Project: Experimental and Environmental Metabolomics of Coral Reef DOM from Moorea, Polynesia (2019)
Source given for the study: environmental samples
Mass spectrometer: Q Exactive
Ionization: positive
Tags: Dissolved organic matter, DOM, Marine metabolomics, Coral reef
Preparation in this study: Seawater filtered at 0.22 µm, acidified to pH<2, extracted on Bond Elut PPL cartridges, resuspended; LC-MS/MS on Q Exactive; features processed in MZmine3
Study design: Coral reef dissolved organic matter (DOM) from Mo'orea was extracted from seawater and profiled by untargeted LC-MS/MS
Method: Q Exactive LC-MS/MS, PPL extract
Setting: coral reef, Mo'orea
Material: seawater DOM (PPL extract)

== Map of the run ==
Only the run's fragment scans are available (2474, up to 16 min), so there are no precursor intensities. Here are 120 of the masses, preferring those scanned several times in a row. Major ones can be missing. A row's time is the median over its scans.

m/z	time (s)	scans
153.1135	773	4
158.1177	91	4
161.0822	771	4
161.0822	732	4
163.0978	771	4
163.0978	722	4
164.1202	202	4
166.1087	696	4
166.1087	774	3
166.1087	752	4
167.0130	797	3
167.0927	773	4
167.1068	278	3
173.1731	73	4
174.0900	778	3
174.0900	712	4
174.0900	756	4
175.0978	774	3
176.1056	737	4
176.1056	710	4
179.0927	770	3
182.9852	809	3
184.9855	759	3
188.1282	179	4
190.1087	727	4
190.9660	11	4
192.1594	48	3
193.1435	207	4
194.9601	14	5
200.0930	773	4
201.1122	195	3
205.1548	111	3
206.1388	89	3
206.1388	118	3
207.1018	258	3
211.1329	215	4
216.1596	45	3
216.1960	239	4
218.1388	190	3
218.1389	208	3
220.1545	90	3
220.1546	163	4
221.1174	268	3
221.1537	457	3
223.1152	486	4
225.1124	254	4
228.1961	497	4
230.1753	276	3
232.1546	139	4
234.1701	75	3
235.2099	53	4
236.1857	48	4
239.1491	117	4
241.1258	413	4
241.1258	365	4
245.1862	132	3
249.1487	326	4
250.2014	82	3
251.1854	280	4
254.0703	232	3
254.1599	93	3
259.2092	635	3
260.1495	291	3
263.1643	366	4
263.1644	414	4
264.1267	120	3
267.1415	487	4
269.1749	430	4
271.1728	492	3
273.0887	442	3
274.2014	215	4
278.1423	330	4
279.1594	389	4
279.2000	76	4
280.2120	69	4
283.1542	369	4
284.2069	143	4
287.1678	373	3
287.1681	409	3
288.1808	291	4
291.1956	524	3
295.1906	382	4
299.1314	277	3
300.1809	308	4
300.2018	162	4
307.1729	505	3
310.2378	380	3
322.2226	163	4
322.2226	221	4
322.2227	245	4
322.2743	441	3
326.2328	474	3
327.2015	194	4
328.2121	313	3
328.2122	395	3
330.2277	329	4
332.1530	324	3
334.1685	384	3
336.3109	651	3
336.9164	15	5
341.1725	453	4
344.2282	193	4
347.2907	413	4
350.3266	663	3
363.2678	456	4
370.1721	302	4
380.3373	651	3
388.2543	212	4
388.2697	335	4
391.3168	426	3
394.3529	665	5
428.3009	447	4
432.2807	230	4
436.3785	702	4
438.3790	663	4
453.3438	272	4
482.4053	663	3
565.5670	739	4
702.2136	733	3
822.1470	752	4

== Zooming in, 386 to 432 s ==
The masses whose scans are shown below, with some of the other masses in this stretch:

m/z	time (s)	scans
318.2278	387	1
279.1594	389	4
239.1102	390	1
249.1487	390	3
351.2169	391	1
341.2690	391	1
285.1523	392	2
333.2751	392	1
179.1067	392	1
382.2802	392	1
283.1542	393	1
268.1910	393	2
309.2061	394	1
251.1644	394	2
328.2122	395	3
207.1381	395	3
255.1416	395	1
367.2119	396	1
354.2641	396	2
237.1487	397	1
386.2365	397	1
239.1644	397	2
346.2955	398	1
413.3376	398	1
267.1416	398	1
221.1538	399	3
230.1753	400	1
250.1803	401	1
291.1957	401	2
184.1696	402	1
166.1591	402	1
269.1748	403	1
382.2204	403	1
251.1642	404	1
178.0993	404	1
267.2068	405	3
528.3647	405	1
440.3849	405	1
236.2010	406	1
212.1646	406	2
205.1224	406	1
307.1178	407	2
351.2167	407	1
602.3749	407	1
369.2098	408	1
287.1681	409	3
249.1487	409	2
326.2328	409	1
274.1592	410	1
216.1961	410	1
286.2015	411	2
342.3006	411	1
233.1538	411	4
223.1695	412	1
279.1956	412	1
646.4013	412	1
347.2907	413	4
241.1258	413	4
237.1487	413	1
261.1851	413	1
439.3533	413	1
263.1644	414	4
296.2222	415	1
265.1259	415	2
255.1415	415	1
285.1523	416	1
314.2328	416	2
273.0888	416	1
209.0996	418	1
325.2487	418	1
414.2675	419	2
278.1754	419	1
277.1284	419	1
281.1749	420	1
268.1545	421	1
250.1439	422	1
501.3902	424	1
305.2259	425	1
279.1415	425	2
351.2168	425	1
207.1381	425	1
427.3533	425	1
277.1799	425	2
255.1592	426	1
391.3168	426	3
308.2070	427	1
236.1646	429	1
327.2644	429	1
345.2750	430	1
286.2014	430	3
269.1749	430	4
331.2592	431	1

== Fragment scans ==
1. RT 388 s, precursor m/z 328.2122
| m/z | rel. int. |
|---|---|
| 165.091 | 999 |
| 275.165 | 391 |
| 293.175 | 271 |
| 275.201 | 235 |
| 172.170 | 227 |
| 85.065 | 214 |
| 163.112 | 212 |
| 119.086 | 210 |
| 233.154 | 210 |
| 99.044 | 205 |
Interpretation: The ion is C17H30NO5+.
Peak assignments: 293.175 C17H25O4+ (H2O + NH3 lost) | 275.165 C17H23O3+ (2 H2O + NH3 lost) | 233.154 C15H21O2+ | 172.170 C10H22NO+ (C7H8O4 lost) | 165.091 C10H13O2+ (C7H17NO3 lost) | 163.112 C11H15O+ (C6H15NO4 lost) | 119.086 C9H11+ | 99.044 C5H7O2+ | 85.065 C5H9O+

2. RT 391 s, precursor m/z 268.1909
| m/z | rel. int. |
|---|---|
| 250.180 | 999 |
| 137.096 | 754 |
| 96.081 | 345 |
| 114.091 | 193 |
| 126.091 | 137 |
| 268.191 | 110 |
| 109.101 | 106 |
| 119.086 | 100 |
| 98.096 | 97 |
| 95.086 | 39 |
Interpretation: The ion is C15H26NO3+.
Possible structures for C15H25NO3 [M+H]+ (probability): 2-[1-[(2-oxoazepan-1-yl)methyl]cyclohexyl]acetic acid, O=C(O)CC1(CN2CCCCCC2=O)CCCCC1 (0.15) | something else (0.85)
Peak assignments: 268.191 C15H26NO3+ precursor | 250.180 C15H24NO2+ (H2O lost) | 137.096 C9H13O+ (C6H13NO2 lost) | 126.091 C7H12NO+ (C8H14O2 lost) | 119.086 C9H11+ (C6H15NO3 lost) | 114.091 C6H12NO+ (C9H14O2 lost) | 109.101 C8H13+ (C7H13NO3 lost) | 98.096 C6H12N+ (C9H14O3 lost) | 96.081 C6H10N+ (C9H16O3 lost)

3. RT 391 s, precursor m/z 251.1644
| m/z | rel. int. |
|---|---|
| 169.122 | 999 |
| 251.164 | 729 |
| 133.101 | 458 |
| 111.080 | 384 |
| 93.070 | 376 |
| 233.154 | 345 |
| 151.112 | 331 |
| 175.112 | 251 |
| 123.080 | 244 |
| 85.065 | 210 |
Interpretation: The ion is C15H23O3+.
Peak assignments: 251.164 C15H23O3+ precursor | 233.154 C15H21O2+ (H2O lost) | 175.112 C12H15O+ (C3H8O2 lost) | 169.122 C10H17O2+ (C5H6O lost) | 151.112 C10H15O+ (C5H8O2 lost) | 133.101 C10H13+ (C5H10O3 lost) | 123.080 C8H11O+ (C7H12O2 lost) | 111.080 C7H11O+ (C8H12O2 lost) | 93.070 C7H9+ (C8H14O3 lost) | 85.065 C5H9O+ (C10H14O2 lost)

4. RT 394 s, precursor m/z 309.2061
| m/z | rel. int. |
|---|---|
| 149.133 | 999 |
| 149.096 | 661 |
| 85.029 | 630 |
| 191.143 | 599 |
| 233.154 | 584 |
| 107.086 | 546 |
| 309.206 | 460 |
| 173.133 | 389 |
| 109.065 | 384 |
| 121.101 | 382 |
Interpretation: The ion is C18H29O4+.
Peak assignments: 309.206 C18H29O4+ precursor | 233.154 C15H21O2+ (C3H8O2 lost) | 191.143 C13H19O+ (C5H10O3 lost) | 173.133 C13H17+ (C5H12O4 lost) | 149.133 C11H17+ (C7H12O4 lost) | 149.096 C10H13O+ (C8H16O3 lost) | 121.101 C9H13+ (C9H16O4 lost) | 109.065 C7H9O+ | 107.086 C8H11+ | 85.029 C4H5O2+

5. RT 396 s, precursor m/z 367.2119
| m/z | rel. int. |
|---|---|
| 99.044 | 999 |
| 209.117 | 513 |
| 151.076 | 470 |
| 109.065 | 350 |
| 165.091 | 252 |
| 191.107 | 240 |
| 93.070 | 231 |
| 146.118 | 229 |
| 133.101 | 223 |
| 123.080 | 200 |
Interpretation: The ion is C20H31O6+.
Peak assignments: 209.117 C12H17O3+ (C8H14O3 lost) | 191.107 C12H15O2+ (C8H16O4 lost) | 165.091 C10H13O2+ | 151.076 C9H11O2+ | 133.101 C10H13+ | 123.080 C8H11O+ | 109.065 C7H9O+ | 99.044 C5H7O2+ | 93.070 C7H9+

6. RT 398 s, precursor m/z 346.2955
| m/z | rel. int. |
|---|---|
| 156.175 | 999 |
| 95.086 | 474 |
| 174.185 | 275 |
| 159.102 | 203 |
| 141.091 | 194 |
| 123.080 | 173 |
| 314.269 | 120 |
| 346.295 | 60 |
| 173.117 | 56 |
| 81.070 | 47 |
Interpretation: The ion is best explained as C19H40NO4+.
Peak assignments: 346.295 C19H40NO4+ precursor | 314.269 C18H36NO3+ (CH4O lost) | 174.185 C10H24NO+ (C9H16O3 lost) | 173.117 C9H17O3+ (C10H23NO lost) | 159.102 C8H15O3+ (C11H25NO lost) | 156.175 C10H22N+ (C9H18O4 lost) | 141.091 C8H13O2+ | 123.080 C8H11O+ | 95.086 C7H11+ | 81.070 C6H9+

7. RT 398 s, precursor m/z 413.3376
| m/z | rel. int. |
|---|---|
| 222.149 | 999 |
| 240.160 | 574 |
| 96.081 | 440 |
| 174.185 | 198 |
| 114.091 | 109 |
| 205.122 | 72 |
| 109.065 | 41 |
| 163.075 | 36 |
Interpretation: Formula C23H44N2O4 ([M+H]+), rings plus double bonds: 3. No structure assigned.
Peak assignments: 240.160 C13H22NO3+ (C10H23NO lost) | 222.149 C13H20NO2+ | 205.122 C13H17O2+ | 174.185 C10H24NO+ | 114.091 C6H12NO+ | 109.065 C7H9O+ | 96.081 C6H10N+

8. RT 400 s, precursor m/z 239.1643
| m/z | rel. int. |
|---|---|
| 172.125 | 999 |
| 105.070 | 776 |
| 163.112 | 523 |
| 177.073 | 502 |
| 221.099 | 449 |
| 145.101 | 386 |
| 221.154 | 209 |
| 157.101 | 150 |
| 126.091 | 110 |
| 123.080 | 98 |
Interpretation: The ion is C14H23O3+.
Peak assignments: 221.154 C14H21O2+ (H2O lost) | 172.125 C13H16+• | 163.112 C11H15O+ (C3H8O2 lost) | 157.101 C12H13+ | 145.101 C11H13+ | 123.080 C8H11O+ (C6H12O2 lost) | 105.070 C8H9+ (C6H14O3 lost)

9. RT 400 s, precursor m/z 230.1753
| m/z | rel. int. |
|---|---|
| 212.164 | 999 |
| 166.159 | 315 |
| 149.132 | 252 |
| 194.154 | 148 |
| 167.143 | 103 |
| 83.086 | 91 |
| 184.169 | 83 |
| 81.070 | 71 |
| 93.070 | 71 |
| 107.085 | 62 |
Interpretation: Ion C12H24NO3+, likely [M+H]+ of C12H23NO3; structure open.
Possible structures for C12H23NO3 [M+H]+ (probability): 12-amino-12-oxododecanoic acid, NC(=O)CCCCCCCCCCC(=O)O (in silico) (0.21) | something else (0.79)
Peak assignments: 212.164 C12H22NO2+ (H2O lost) | 194.154 C12H20NO+ (2 H2O lost) | 184.169 C11H22NO+ (CH2O2 lost) | 167.143 C11H19O+ (CH5NO2 lost) | 166.159 C11H20N+ (CH2O2 + H2O lost) | 149.132 C11H17+ | 107.085 C8H11+ | 93.070 C7H9+ | 83.086 C6H11+ (C6H13NO3 lost) | 81.070 C6H9+ (C6H15NO3 lost)

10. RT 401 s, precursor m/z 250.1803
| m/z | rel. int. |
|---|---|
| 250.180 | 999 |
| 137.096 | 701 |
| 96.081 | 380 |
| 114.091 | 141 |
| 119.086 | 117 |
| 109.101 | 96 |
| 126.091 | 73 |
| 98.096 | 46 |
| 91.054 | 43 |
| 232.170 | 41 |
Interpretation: The ion is C15H24NO2+.
Peak assignments: 250.180 C15H24NO2+ precursor | 232.170 C15H22NO+ (H2O lost) | 137.096 C9H13O+ (C6H11NO lost) | 126.091 C7H12NO+ (C8H12O lost) | 119.086 C9H11+ (C6H13NO2 lost) | 114.091 C6H12NO+ (C9H12O lost) | 109.101 C8H13+ (C7H11NO2 lost) | 98.096 C6H12N+ (C9H12O2 lost) | 96.081 C6H10N+ (C9H14O2 lost) | 91.054 C7H7+ (C8H17NO2 lost)

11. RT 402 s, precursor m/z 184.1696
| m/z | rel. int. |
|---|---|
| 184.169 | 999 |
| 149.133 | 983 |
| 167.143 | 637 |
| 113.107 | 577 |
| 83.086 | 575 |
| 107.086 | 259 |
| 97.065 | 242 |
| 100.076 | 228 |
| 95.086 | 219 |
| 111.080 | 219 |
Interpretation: The ion is C11H22NO+.
Possible structures for C11H23NO2 [M+H-H2O]+ (probability): 3-hydroxyundecanamide, CCCCCCCCC(O)CC(N)=O (0.05) | something else (0.95)
Peak assignments: 184.169 C11H22NO+ precursor | 167.143 C11H19O+ (NH3 lost) | 149.133 C11H17+ (H2O + NH3 lost) | 111.080 C7H11O+ (C4H11N lost) | 107.086 C8H11+ | 100.076 C5H10NO+ (C6H12 lost) | 97.065 C6H9O+ (C5H13N lost) | 95.086 C7H11+ (C4H11NO lost) | 83.086 C6H11+ (C5H11NO lost)

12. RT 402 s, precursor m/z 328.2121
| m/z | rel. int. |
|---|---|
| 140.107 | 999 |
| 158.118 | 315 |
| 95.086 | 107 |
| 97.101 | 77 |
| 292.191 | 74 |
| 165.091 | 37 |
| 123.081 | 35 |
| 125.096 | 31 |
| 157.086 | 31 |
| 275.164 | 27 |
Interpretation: The ion is C17H30NO5+.
Peak assignments: 292.191 C17H26NO3+ (2 H2O lost) | 158.118 C8H16NO2+ (C9H14O3 lost) | 140.107 C8H14NO+ (C9H16O4 lost) | 97.101 C7H13+ | 95.086 C7H11+

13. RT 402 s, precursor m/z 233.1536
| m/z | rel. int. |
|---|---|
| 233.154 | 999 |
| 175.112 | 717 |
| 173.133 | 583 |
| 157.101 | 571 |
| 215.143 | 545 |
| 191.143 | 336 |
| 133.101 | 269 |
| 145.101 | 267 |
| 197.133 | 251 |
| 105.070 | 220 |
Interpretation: The ion is C15H21O2+.
Peak assignments: 233.154 C15H21O2+ precursor | 215.143 C15H19O+ (H2O lost) | 197.133 C15H17+ (2 H2O lost) | 191.143 C13H19O+ (C2H2O lost) | 175.112 C12H15O+ (C3H6O lost) | 173.133 C13H17+ (C2H4O2 lost) | 157.101 C12H13+ (C3H8O2 lost) | 145.101 C11H13+ (C4H8O2 lost) | 133.101 C10H13+ (C5H8O2 lost) | 105.070 C8H9+ (C7H12O2 lost)

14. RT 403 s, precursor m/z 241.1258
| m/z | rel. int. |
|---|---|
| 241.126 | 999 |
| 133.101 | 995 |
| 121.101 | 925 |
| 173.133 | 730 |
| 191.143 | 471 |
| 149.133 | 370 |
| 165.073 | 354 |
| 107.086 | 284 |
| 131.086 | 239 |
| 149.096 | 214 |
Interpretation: The ion is C13H21O2S+.
Peak assignments: 241.126 C13H21O2S+ precursor | 191.143 C13H19O+ (H2OS lost) | 173.133 C13H17+ | 165.073 C10H13S+ (C3H8O2 lost) | 149.133 C11H17+ (C2H4O2S lost) | 149.096 C10H13O+ (C3H8OS lost) | 133.101 C10H13+ (C3H8O2S lost) | 131.086 C10H11+ | 121.101 C9H13+ (C4H8O2S lost) | 107.086 C8H11+ (C5H10O2S lost)

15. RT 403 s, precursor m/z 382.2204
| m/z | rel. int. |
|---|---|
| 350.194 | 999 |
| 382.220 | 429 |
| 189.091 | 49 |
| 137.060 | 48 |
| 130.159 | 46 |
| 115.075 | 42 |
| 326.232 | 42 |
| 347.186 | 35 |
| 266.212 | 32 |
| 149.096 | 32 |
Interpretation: The ion is C18H33NNaO6+. This ion alone may not settle the call.
Peak assignments: 382.220 C18H33NNaO6+ precursor | 350.194 C17H29NNaO5+ (CH4O lost) | 189.091 C12H13O2+ | 137.060 C8H9O2+ | 130.159 C8H20N+ | 115.075 C6H11O2+

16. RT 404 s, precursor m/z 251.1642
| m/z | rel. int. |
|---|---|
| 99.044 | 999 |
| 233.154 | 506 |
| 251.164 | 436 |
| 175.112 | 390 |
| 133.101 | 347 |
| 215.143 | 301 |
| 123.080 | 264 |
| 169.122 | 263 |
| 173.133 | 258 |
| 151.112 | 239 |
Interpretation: The ion is C15H23O3+.
Peak assignments: 251.164 C15H23O3+ precursor | 233.154 C15H21O2+ (H2O lost) | 215.143 C15H19O+ (2 H2O lost) | 175.112 C12H15O+ (C3H8O2 lost) | 173.133 C13H17+ (C2H6O3 lost) | 169.122 C10H17O2+ (C5H6O lost) | 151.112 C10H15O+ (C5H8O2 lost) | 133.101 C10H13+ (C5H10O3 lost) | 123.080 C8H11O+ (C7H12O2 lost) | 99.044 C5H7O2+ (C10H16O lost)

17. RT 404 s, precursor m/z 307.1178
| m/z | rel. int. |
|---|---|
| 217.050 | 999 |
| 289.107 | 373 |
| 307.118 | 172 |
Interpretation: Ion C16H19O6+, likely [M+H]+ of C16H18O6; structure open.
Peak assignments: 307.118 C16H19O6+ precursor | 289.107 C16H17O5+ (H2O lost) | 217.050 C12H9O4+ (C4H10O2 lost)

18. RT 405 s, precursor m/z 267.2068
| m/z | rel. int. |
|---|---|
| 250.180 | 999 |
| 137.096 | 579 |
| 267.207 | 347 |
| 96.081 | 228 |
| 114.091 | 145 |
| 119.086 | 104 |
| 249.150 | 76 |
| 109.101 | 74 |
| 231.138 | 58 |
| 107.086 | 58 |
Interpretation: The ion is C15H27N2O2+.
Peak assignments: 267.207 C15H27N2O2+ precursor | 250.180 C15H24NO2+ (NH3 lost) | 137.096 C9H13O+ (C6H14N2O lost) | 119.086 C9H11+ (C6H16N2O2 lost) | 114.091 C6H12NO+ (C9H15NO lost) | 109.101 C8H13+ (C7H14N2O2 lost) | 107.086 C8H11+ (C7H16N2O2 lost) | 96.081 C6H10N+ (C9H17NO2 lost)

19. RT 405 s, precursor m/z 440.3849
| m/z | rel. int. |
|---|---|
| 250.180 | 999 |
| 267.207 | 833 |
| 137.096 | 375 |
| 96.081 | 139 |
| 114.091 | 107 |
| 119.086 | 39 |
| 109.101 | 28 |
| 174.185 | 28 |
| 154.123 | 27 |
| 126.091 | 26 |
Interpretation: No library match. Candidate ion formulas, none certain: C25H50N3O3+ 0.34. Small ions: 137.096 C9H13O+, 114.091 C6H12NO+, 96.081 C6H10N+.

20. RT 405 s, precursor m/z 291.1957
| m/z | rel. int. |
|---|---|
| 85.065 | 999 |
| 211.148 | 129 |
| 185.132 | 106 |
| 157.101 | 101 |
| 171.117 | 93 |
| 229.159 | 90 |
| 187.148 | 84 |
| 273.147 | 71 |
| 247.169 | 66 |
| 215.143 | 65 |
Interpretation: The ion is C18H27O3+.
Peak assignments: 247.169 C16H23O2+ (C2H4O lost) | 229.159 C16H21O+ (C2H6O2 lost) | 215.143 C15H19O+ (C3H8O2 lost) | 211.148 C16H19+ | 187.148 C14H19+ (C4H8O3 lost) | 185.132 C14H17+ (C4H10O3 lost) | 171.117 C13H15+ (C5H12O3 lost) | 157.101 C12H13+ (C6H14O3 lost) | 85.065 C5H9O+

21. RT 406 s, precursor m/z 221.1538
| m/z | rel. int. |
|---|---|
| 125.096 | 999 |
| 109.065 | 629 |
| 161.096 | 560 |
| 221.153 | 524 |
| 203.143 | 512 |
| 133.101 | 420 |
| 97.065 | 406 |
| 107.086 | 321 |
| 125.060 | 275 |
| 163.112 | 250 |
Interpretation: The ion is C14H21O2+.
Peak assignments: 221.153 C14H21O2+ precursor | 203.143 C14H19O+ (H2O lost) | 163.112 C11H15O+ (C3H6O lost) | 161.096 C11H13O+ (C3H8O lost) | 133.101 C10H13+ (C4H8O2 lost) | 125.096 C8H13O+ (C6H8O lost) | 125.060 C7H9O2+ (C7H12 lost) | 109.065 C7H9O+ (C7H12O lost) | 107.086 C8H11+ (C6H10O2 lost) | 97.065 C6H9O+ (C8H12O lost)

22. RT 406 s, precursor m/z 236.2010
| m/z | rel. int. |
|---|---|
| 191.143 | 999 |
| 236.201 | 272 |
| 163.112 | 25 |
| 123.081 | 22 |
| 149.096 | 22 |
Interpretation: The ion is C15H26NO+.
Peak assignments: 236.201 C15H26NO+ precursor | 191.143 C13H19O+ (C2H7N lost)

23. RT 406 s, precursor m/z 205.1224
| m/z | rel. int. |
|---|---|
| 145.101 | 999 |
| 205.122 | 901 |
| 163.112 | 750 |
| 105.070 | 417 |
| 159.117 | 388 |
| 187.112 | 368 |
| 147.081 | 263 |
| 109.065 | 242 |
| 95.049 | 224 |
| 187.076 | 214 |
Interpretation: The ion is C13H17O2+.
Peak assignments: 205.122 C13H17O2+ precursor | 187.112 C13H15O+ (H2O lost) | 163.112 C11H15O+ (C2H2O lost) | 159.117 C12H15+ (CH2O2 lost) | 147.081 C10H11O+ (C3H6O lost) | 145.101 C11H13+ (C2H4O2 lost) | 109.065 C7H9O+ (C6H8O lost) | 105.070 C8H9+ (C5H8O2 lost) | 95.049 C6H7O+ (C7H10O lost)

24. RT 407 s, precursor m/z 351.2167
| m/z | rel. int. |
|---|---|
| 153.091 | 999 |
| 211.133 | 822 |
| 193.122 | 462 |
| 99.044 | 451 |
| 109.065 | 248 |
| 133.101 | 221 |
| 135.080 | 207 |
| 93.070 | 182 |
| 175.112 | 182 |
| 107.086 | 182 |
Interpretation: The ion is C20H31O5+.
Peak assignments: 211.133 C12H19O3+ (C8H12O2 lost) | 193.122 C12H17O2+ (C8H14O3 lost) | 175.112 C12H15O+ (C8H16O4 lost) | 153.091 C9H13O2+ (C11H18O3 lost) | 135.080 C9H11O+ | 133.101 C10H13+ | 109.065 C7H9O+ | 107.086 C8H11+ | 99.044 C5H7O2+ | 93.070 C7H9+

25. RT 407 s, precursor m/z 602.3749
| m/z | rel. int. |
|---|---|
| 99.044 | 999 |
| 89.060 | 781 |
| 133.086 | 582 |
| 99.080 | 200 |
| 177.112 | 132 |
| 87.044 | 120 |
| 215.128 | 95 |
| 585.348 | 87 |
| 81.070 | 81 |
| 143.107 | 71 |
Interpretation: Ion C27H56NO13+, likely [M+NH4]+ of C27H52O13; structure open.
Peak assignments: 585.348 C27H53O13+ (NH3 lost) | 215.128 C11H19O4+ | 177.112 C8H17O4+ | 143.107 C8H15O2+ | 133.086 C6H13O3+ | 99.080 C6H11O+ | 99.044 C5H7O2+ | 89.060 C4H9O2+ | 87.044 C4H7O2+ | 81.070 C6H9+

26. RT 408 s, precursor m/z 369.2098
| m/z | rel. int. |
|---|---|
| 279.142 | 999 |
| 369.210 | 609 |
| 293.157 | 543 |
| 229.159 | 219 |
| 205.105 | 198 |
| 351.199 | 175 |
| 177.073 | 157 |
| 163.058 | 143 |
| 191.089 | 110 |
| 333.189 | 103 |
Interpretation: The ion is best explained as C20H33O4S+.
Peak assignments: 369.210 C20H33O4S+ precursor | 351.199 C20H31O3S+ (H2O lost) | 333.189 C20H29O2S+ (2 H2O lost) | 293.157 C17H25O2S+ (C3H8O2 lost) | 279.142 C16H23O2S+ (C4H10O2 lost) | 229.159 C16H21O+ | 205.105 C13H17S+ (C7H16O4 lost) | 191.089 C12H15S+ (C8H18O4 lost) | 177.073 C11H13S+ (C9H20O4 lost) | 163.058 C10H11S+

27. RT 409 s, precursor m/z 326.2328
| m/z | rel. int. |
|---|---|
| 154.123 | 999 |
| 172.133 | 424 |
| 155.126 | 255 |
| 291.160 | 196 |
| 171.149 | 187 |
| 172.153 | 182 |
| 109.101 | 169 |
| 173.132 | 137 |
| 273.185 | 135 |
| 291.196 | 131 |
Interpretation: Ion formula probably C18H32NO4+.
Peak assignments: 291.196 C18H27O3+ (H2O + NH3 lost) | 273.185 C18H25O2+ (2 H2O + NH3 lost) | 173.132 C13H17+ | 172.133 C9H18NO2+ (C9H14O2 lost) | 154.123 C9H16NO+ (C9H16O3 lost) | 109.101 C8H13+

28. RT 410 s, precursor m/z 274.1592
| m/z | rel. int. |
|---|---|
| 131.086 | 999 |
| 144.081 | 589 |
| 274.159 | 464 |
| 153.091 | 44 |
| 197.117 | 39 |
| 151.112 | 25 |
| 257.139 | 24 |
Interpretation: Ion C20H20N+, likely [M+H]+ of C20H19N; structure open.
Peak assignments: 274.159 C20H20N+ precursor | 144.081 C10H10N+ (C10H10 lost) | 131.086 C10H11+ (C10H9N lost)

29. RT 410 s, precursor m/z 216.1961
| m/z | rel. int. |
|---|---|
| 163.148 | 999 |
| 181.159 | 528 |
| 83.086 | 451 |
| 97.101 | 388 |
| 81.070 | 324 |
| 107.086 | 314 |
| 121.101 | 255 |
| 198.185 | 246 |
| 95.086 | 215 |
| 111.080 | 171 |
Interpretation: The ion is C12H26NO2+.
Peak assignments: 198.185 C12H24NO+ (H2O lost) | 181.159 C12H21O+ (H2O + NH3 lost) | 163.148 C12H19+ (2 H2O + NH3 lost) | 121.101 C9H13+ | 111.080 C7H11O+ | 107.086 C8H11+ | 97.101 C7H13+ (C5H13NO2 lost) | 95.086 C7H11+ | 83.086 C6H11+ (C6H15NO2 lost) | 81.070 C6H9+

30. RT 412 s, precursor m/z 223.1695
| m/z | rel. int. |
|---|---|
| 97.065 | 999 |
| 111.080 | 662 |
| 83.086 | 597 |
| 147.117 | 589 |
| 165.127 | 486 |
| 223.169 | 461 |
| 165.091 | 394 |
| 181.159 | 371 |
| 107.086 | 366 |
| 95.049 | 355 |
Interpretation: Ion C14H23O2+, likely [M+H]+ of C14H22O2; structure open.
Peak assignments: 223.169 C14H23O2+ precursor | 181.159 C12H21O+ (C2H2O lost) | 165.127 C11H17O+ (C3H6O lost) | 165.091 C10H13O2+ (C4H10 lost) | 147.117 C11H15+ (C3H8O2 lost) | 111.080 C7H11O+ (C7H12O lost) | 107.086 C8H11+ (C6H12O2 lost) | 97.065 C6H9O+ (C8H14O lost) | 95.049 C6H7O+ (C8H16O lost) | 83.086 C6H11+ (C8H12O2 lost)

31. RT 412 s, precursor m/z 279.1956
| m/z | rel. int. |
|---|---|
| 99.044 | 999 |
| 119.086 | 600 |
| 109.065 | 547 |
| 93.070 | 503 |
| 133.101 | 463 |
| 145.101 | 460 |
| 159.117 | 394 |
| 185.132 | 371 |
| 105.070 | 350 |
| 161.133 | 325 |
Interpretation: Ion C17H27O3+, likely [M+H]+ of C17H26O3; structure open.
Peak assignments: 185.132 C14H17+ | 161.133 C12H17+ (C5H10O3 lost) | 159.117 C12H15+ (C5H12O3 lost) | 145.101 C11H13+ (C6H14O3 lost) | 133.101 C10H13+ (C7H14O3 lost) | 119.086 C9H11+ (C8H16O3 lost) | 109.065 C7H9O+ (C10H18O2 lost) | 105.070 C8H9+ (C9H18O3 lost) | 99.044 C5H7O2+ (C12H20O lost) | 93.070 C7H9+ (C10H18O3 lost)

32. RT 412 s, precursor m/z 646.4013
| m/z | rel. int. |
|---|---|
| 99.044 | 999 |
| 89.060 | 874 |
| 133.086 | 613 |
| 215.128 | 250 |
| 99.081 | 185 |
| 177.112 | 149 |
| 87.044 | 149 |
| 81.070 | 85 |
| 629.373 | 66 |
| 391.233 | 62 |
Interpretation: Ion C29H60NO14+, likely [M+NH4]+ of C29H56O14; structure open.
Possible structures for C29H56O14 [M+NH4]+ (probability): C#CCOCCOCCOCCOCCOCCOCCOCCOCCOCCOCCOCCOCCOCCO (0.21) | something else (0.79)
Peak assignments: 629.373 C29H57O14+ (NH3 lost) | 215.128 C11H19O4+ | 177.112 C8H17O4+ | 133.086 C6H13O3+ | 99.081 C6H11O+ | 99.044 C5H7O2+ | 89.060 C4H9O2+ | 87.044 C4H7O2+ | 81.070 C6H9+

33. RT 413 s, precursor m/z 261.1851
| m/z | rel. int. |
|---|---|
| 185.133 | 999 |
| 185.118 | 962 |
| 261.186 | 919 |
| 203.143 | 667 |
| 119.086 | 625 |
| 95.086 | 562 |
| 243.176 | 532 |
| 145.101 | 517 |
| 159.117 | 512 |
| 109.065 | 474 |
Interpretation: Comes out with scan 31, and together they fit one molecule, C17H26O3, as [M+H]+ there and [M+H-H2O]+ here. The ion is then C17H25O2+.
Peak assignments: 261.186 C17H25O2+ precursor | 203.143 C14H19O+ (C3H6O lost) | 185.133 C14H17+ (C3H8O2 lost) | 159.117 C12H15+ (C5H10O2 lost) | 145.101 C11H13+ (C6H12O2 lost) | 119.086 C9H11+ (C8H14O2 lost) | 109.065 C7H9O+ (C10H16O lost) | 95.086 C7H11+ (C10H14O2 lost)

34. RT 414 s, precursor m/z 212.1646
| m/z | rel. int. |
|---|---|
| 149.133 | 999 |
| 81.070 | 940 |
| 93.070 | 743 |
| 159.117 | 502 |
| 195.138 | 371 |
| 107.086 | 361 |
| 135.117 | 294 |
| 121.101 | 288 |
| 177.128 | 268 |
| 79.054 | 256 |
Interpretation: The ion is C12H22NO2+.
Peak assignments: 195.138 C12H19O2+ (NH3 lost) | 177.128 C12H17O+ (H2O + NH3 lost) | 159.117 C12H15+ (2 H2O + NH3 lost) | 149.133 C11H17+ (CH5NO2 lost) | 135.117 C10H15+ (C2H7NO2 lost) | 121.101 C9H13+ (C3H9NO2 lost) | 107.086 C8H11+ (C4H11NO2 lost) | 93.070 C7H9+ (C5H13NO2 lost) | 81.070 C6H9+ (C6H13NO2 lost) | 79.054 C6H7+ (C6H15NO2 lost)

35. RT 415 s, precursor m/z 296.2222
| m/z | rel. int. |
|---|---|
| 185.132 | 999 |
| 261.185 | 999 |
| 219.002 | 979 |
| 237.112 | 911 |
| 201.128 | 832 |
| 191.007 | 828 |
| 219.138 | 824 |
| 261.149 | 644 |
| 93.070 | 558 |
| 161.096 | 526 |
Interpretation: Elutes with scan 31, and together they fit one molecule, C17H26O3, as [M+H]+ there and [M+NH4]+ here. The ion is then C17H30NO3+.
Peak assignments: 261.185 C17H25O2+ (H2O + NH3 lost) | 219.138 C14H19O2+ | 201.128 C14H17O+ | 185.132 C14H17+ | 161.096 C11H13O+ | 93.070 C7H9+

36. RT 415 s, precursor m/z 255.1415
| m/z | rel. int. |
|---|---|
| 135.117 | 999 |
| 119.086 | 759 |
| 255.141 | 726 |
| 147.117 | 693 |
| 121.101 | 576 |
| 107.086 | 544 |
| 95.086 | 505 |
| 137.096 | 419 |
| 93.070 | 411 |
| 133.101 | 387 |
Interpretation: The ion is C14H23O2S+.
Peak assignments: 255.141 C14H23O2S+ precursor | 147.117 C11H15+ (C3H8O2S lost) | 137.096 C9H13O+ (C5H10OS lost) | 135.117 C10H15+ (C4H8O2S lost) | 133.101 C10H13+ (C4H10O2S lost) | 121.101 C9H13+ (C5H10O2S lost) | 119.086 C9H11+ (C5H12O2S lost) | 107.086 C8H11+ (C6H12O2S lost) | 95.086 C7H11+ (C7H12O2S lost) | 93.070 C7H9+ (C7H14O2S lost)

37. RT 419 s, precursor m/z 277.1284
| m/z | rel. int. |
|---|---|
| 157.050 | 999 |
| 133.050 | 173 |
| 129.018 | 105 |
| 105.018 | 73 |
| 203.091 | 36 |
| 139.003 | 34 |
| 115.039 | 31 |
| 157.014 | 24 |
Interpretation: Putatively Triethyl citrate (C12H20O7, [M+H]+): CCOC(=O)CC(O)(CC(=O)OCC)C(=O)OCC.
Peak assignments: 203.091 C9H15O5+ (C3H6O2 lost) | 157.050 C7H9O4+ (C5H12O3 lost) | 133.050 C5H9O4+ (C7H12O3 lost) | 129.018 C5H5O4+ (C7H16O3 lost) | 115.039 C5H7O3+ (C7H14O4 lost) | 105.018 C3H5O4+ (C9H16O3 lost)

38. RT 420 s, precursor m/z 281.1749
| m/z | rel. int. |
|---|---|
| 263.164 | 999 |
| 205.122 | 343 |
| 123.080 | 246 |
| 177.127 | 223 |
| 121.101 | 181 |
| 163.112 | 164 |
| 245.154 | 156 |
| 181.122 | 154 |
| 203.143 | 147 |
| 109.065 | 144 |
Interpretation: Ion C16H25O4+, likely [M+H]+ of C16H24O4; structure open.
Possible structures for C16H24O4 [M+H]+ (probability): CC(=O)CCC12CCC34CCC(C)(OC3(C)O1)OC24C (0.08) | C=C1OC2OC3(C)CCC4C(C)CCC(C1C)C24OO3 (0.04) | CC1CCC2C3CCC3OC3OC4(C)CCC1C32OO4 (0.03) | something else (0.85)
Peak assignments: 263.164 C16H23O3+ (H2O lost) | 245.154 C16H21O2+ (2 H2O lost) | 205.122 C13H17O2+ (C3H8O2 lost) | 203.143 C14H19O+ (C2H6O3 lost) | 181.122 C11H17O2+ (C5H8O2 lost) | 177.127 C12H17O+ (C4H8O3 lost) | 163.112 C11H15O+ (C5H10O3 lost) | 123.080 C8H11O+ (C8H14O3 lost) | 121.101 C9H13+ (C7H12O4 lost) | 109.065 C7H9O+ (C9H16O3 lost)

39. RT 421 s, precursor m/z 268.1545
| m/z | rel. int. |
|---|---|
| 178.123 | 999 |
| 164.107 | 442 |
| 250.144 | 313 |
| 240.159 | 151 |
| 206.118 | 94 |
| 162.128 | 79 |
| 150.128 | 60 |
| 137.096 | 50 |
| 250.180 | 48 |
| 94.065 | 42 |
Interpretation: Ion C14H22NO4+, likely [M+H]+ of C14H21NO4; structure open.
Peak assignments: 250.144 C14H20NO3+ (H2O lost) | 240.159 C13H22NO3+ (CO lost) | 206.118 C12H16NO2+ (C2H6O2 lost) | 178.123 C11H16NO+ (C3H6O3 lost) | 164.107 C10H14NO+ (C4H8O3 lost) | 162.128 C11H16N+ (C3H6O4 lost) | 150.128 C10H16N+ (C4H6O4 lost) | 137.096 C9H13O+ (C5H9NO3 lost) | 94.065 C6H8N+ (C8H14O4 lost)

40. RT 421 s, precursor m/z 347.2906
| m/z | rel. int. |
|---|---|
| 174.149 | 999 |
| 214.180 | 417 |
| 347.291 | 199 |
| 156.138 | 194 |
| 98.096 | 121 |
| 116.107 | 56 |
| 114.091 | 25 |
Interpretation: The ion is C18H39N2O4+.
Peak assignments: 347.291 C18H39N2O4+ precursor | 214.180 C12H24NO2+ (C6H15NO2 lost) | 174.149 C9H20NO2+ (C9H19NO2 lost) | 156.138 C9H18NO+ (C9H21NO3 lost) | 116.107 C6H14NO+ | 98.096 C6H12N+

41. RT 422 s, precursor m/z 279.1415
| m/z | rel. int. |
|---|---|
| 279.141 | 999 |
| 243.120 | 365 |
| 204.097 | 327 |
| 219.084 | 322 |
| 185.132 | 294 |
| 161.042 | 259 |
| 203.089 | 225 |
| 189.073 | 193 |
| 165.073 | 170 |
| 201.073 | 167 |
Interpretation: Ion formula probably C16H23O2S+.
Peak assignments: 279.141 C16H23O2S+ precursor | 243.120 C16H19S+ (2 H2O lost) | 219.084 C13H15OS+ (C3H8O lost) | 204.097 C13H16S+• | 203.089 C13H15S+ (C3H8O2 lost) | 201.073 C13H13S+ | 189.073 C12H13S+ (C4H10O2 lost) | 185.132 C14H17+ (C2H6O2S lost) | 165.073 C10H13S+ (C6H10O2 lost) | 161.042 C10H9S+ (C6H14O2 lost)

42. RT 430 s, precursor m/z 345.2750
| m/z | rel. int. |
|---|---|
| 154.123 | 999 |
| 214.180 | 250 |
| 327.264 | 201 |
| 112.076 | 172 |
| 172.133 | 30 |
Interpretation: Ion C18H37N2O4+, likely [M+H]+ of C18H36N2O4; structure open.
Peak assignments: 327.264 C18H35N2O3+ (H2O lost) | 214.180 C12H24NO2+ (C6H13NO2 lost) | 154.123 C9H16NO+ (C9H21NO3 lost) | 112.076 C6H10NO+

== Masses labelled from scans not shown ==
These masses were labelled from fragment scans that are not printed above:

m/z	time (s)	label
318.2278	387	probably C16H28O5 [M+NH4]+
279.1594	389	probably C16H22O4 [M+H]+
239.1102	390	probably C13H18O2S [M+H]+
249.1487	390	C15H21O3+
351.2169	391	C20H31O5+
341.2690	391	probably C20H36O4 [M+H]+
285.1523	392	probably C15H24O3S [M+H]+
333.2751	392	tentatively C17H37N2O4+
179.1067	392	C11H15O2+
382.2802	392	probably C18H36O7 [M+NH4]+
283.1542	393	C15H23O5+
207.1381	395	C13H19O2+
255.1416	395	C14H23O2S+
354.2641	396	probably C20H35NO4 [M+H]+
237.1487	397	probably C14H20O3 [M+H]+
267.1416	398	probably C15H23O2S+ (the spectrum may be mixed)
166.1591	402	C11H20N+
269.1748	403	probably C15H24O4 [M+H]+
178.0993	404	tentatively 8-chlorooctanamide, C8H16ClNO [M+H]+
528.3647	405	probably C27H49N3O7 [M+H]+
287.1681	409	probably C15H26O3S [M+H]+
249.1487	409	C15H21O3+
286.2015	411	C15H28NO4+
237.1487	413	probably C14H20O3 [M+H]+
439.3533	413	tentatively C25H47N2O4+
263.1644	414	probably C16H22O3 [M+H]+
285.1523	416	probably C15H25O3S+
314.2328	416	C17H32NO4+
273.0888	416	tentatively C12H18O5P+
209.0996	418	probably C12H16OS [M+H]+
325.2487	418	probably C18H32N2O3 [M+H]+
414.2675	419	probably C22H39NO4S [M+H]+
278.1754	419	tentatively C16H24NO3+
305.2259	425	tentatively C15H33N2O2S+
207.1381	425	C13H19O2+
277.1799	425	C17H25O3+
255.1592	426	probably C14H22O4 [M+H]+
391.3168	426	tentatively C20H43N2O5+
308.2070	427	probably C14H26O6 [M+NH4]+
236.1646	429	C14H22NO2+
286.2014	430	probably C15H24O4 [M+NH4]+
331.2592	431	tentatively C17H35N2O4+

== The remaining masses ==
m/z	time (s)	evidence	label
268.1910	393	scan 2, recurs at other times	C15H26NO3+ (perhaps background, or a peak's tail)
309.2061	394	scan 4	C18H29O4+
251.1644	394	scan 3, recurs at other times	C15H23O3+ (perhaps background, or a peak's tail)
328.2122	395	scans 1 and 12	C17H30NO5+
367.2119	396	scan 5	C20H31O6+
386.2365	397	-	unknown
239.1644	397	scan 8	C14H23O3+
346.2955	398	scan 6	C19H40NO4+
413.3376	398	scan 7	probably C23H44N2O4 [M+H]+
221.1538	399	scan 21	C14H21O2+
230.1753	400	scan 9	probably C12H23NO3 [M+H]+
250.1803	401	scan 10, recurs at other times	C15H24NO2+ (perhaps background, or a peak's tail)
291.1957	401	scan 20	C18H27O3+
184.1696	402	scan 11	C11H22NO+
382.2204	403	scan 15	probably C18H33NNaO6+
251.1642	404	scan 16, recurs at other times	C15H23O3+ (perhaps background, or a peak's tail)
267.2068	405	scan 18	C15H27N2O2+
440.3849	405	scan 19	unknown
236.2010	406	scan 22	C15H26NO+
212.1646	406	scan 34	C12H22NO2+
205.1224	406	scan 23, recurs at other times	C13H17O2+ (perhaps background, or a peak's tail)
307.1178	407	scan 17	probably C16H18O6 [M+H]+
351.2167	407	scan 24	C20H31O5+
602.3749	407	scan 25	probably C27H52O13 [M+NH4]+
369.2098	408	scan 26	C20H33O4S+
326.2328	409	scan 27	tentatively C18H32NO4+
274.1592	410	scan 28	probably C20H19N [M+H]+
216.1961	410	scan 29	C12H26NO2+
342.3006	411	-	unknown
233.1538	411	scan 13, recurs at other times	C15H21O2+ (perhaps background, or a peak's tail)
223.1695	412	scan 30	probably C14H22O2 [M+H]+
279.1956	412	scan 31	probably C17H26O3 [M+H]+
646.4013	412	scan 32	probably C29H56O14 [M+NH4]+
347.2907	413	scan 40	C18H39N2O4+
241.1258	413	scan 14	C13H21O2S+
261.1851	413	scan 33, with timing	probably [M+H-H2O]+ of the molecule that gives 279.1956 (C17H26O3)
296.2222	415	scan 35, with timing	probably [M+NH4]+ of the molecule that gives 279.1956 (C17H26O3)
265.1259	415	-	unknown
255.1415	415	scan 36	C14H23O2S+
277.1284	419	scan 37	putatively Triethyl citrate, C12H20O7 [M+H]+, usually a lab contaminant
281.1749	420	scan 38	probably C16H24O4 [M+H]+
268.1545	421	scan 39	probably C14H21NO4 [M+H]+
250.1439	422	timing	probably [M+H-H2O]+ of the molecule that gives 268.1545 (C14H21NO4)
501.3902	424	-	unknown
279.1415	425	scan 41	tentatively C16H23O2S+
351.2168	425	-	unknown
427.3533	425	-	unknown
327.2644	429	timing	probably [M+H-H2O]+ of the molecule that gives 345.2750 (C18H36N2O4)
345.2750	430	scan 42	probably C18H36N2O4 [M+H]+
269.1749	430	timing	probably [M+H]+ of the molecule that gives 286.2014 (C15H24O4)

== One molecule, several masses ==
- At 412 s, 3 masses probably come from one molecule, C17H26O3: 279.1956 [M+H]+, 296.2222 [M+NH4]+ and 261.1851 [M+H-H2O]+.
- At 421 s, 2 masses probably come from one molecule, C14H21NO4: 268.1545 [M+H]+ and 250.1439 [M+H-H2O]+.
- At 430 s, 2 masses probably come from one molecule, C18H36N2O4: 345.2750 [M+H]+ and 327.2644 [M+H-H2O]+.
- At 430 s, 2 masses probably come from one molecule, C15H24O4: 286.2014 [M+NH4]+ and 269.1749 [M+H]+.